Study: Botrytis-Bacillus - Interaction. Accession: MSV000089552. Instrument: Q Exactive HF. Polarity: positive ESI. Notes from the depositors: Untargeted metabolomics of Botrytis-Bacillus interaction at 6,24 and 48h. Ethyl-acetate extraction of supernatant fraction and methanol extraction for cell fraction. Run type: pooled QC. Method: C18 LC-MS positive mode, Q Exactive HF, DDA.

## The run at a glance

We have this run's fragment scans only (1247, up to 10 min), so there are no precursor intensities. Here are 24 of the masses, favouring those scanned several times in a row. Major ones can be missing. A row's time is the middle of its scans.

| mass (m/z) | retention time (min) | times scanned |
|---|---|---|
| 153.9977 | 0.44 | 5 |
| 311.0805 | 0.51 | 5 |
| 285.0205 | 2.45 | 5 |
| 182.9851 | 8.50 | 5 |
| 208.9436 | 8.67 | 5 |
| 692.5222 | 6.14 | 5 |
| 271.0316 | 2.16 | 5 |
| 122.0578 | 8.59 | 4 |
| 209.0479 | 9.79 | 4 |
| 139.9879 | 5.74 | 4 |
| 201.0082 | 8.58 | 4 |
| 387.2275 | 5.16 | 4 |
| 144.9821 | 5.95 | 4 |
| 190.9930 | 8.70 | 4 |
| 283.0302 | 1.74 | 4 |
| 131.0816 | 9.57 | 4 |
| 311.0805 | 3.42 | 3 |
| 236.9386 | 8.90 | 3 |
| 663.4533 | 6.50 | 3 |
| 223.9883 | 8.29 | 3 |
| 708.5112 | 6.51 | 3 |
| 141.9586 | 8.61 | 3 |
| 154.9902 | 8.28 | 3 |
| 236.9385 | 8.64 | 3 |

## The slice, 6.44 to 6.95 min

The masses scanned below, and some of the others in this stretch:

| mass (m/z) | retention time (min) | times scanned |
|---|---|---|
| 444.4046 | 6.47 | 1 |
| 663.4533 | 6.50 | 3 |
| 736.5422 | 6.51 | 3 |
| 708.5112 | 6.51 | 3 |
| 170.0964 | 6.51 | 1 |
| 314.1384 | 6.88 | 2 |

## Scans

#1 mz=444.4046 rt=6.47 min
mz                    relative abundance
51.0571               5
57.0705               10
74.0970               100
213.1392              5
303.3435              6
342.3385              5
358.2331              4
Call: Composition C26H54NO4+; not identified further. A better scan would help confirm this. (p = 0.91).
Chance of each structure for C26H53NO4 [M+H]+:
0.12 (1-hydroxy-3-octadecoxypropan-2-yl) N-butylcarbamate, CCCCCCCCCCCCCCCCCCOCC(CO)OC(=O)NCCCC
0.88 none of these
Fragment ions:
57.0705 C4H9+
74.0970 C4H12N+
342.3385 C21H44NO2+ (loss of C5H10O2)

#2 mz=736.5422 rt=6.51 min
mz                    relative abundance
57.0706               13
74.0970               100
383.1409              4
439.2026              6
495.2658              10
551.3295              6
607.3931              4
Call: Ion formula probably C51H71NNaO+. A better scan would help confirm this. (p = 0.84).
Fragment ions:
57.0706 C4H9+
74.0970 C4H12N+
383.1409 C27H20NaO+
495.2658 C35H36NaO+
551.3295 C39H44NaO+ (loss of C12H27N)
607.3931 C43H52NaO+ (loss of C8H19N)

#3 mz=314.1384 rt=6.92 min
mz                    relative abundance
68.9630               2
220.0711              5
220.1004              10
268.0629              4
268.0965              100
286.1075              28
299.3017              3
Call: Tentatively Coumarin 314, CCOC(=O)c1cc2cc3c4c(c2oc1=O)CCCN4CCC3 (C18H19NO4, [M+H]+). (p = 0.54).
Chance of each structure for C18H19NO4 [M+H]+:
0.54 Coumarin 314, CCOC(=O)c1cc2cc3c4c(c2oc1=O)CCCN4CCC3
0.03 CCOC(=O)c1c(-c2ccccc2)c(C(C)=O)c(=O)n(C)c1C
0.43 none of these
Fragment ions:
268.0965 C16H14NO3+ (loss of C2H6O)
286.1075 C16H16NO4+ (loss of C2H4)

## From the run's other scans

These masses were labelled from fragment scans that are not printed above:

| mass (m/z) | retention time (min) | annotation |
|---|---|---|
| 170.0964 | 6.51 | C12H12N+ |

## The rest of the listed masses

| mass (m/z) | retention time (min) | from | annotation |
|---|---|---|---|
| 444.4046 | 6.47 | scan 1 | probably C26H54NO4+ |
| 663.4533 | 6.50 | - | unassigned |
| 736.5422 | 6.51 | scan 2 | tentatively C51H71NNaO+ |
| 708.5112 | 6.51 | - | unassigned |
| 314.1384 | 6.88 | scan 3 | tentatively Coumarin 314, C18H19NO4 [M+H]+, usually a lab contaminant |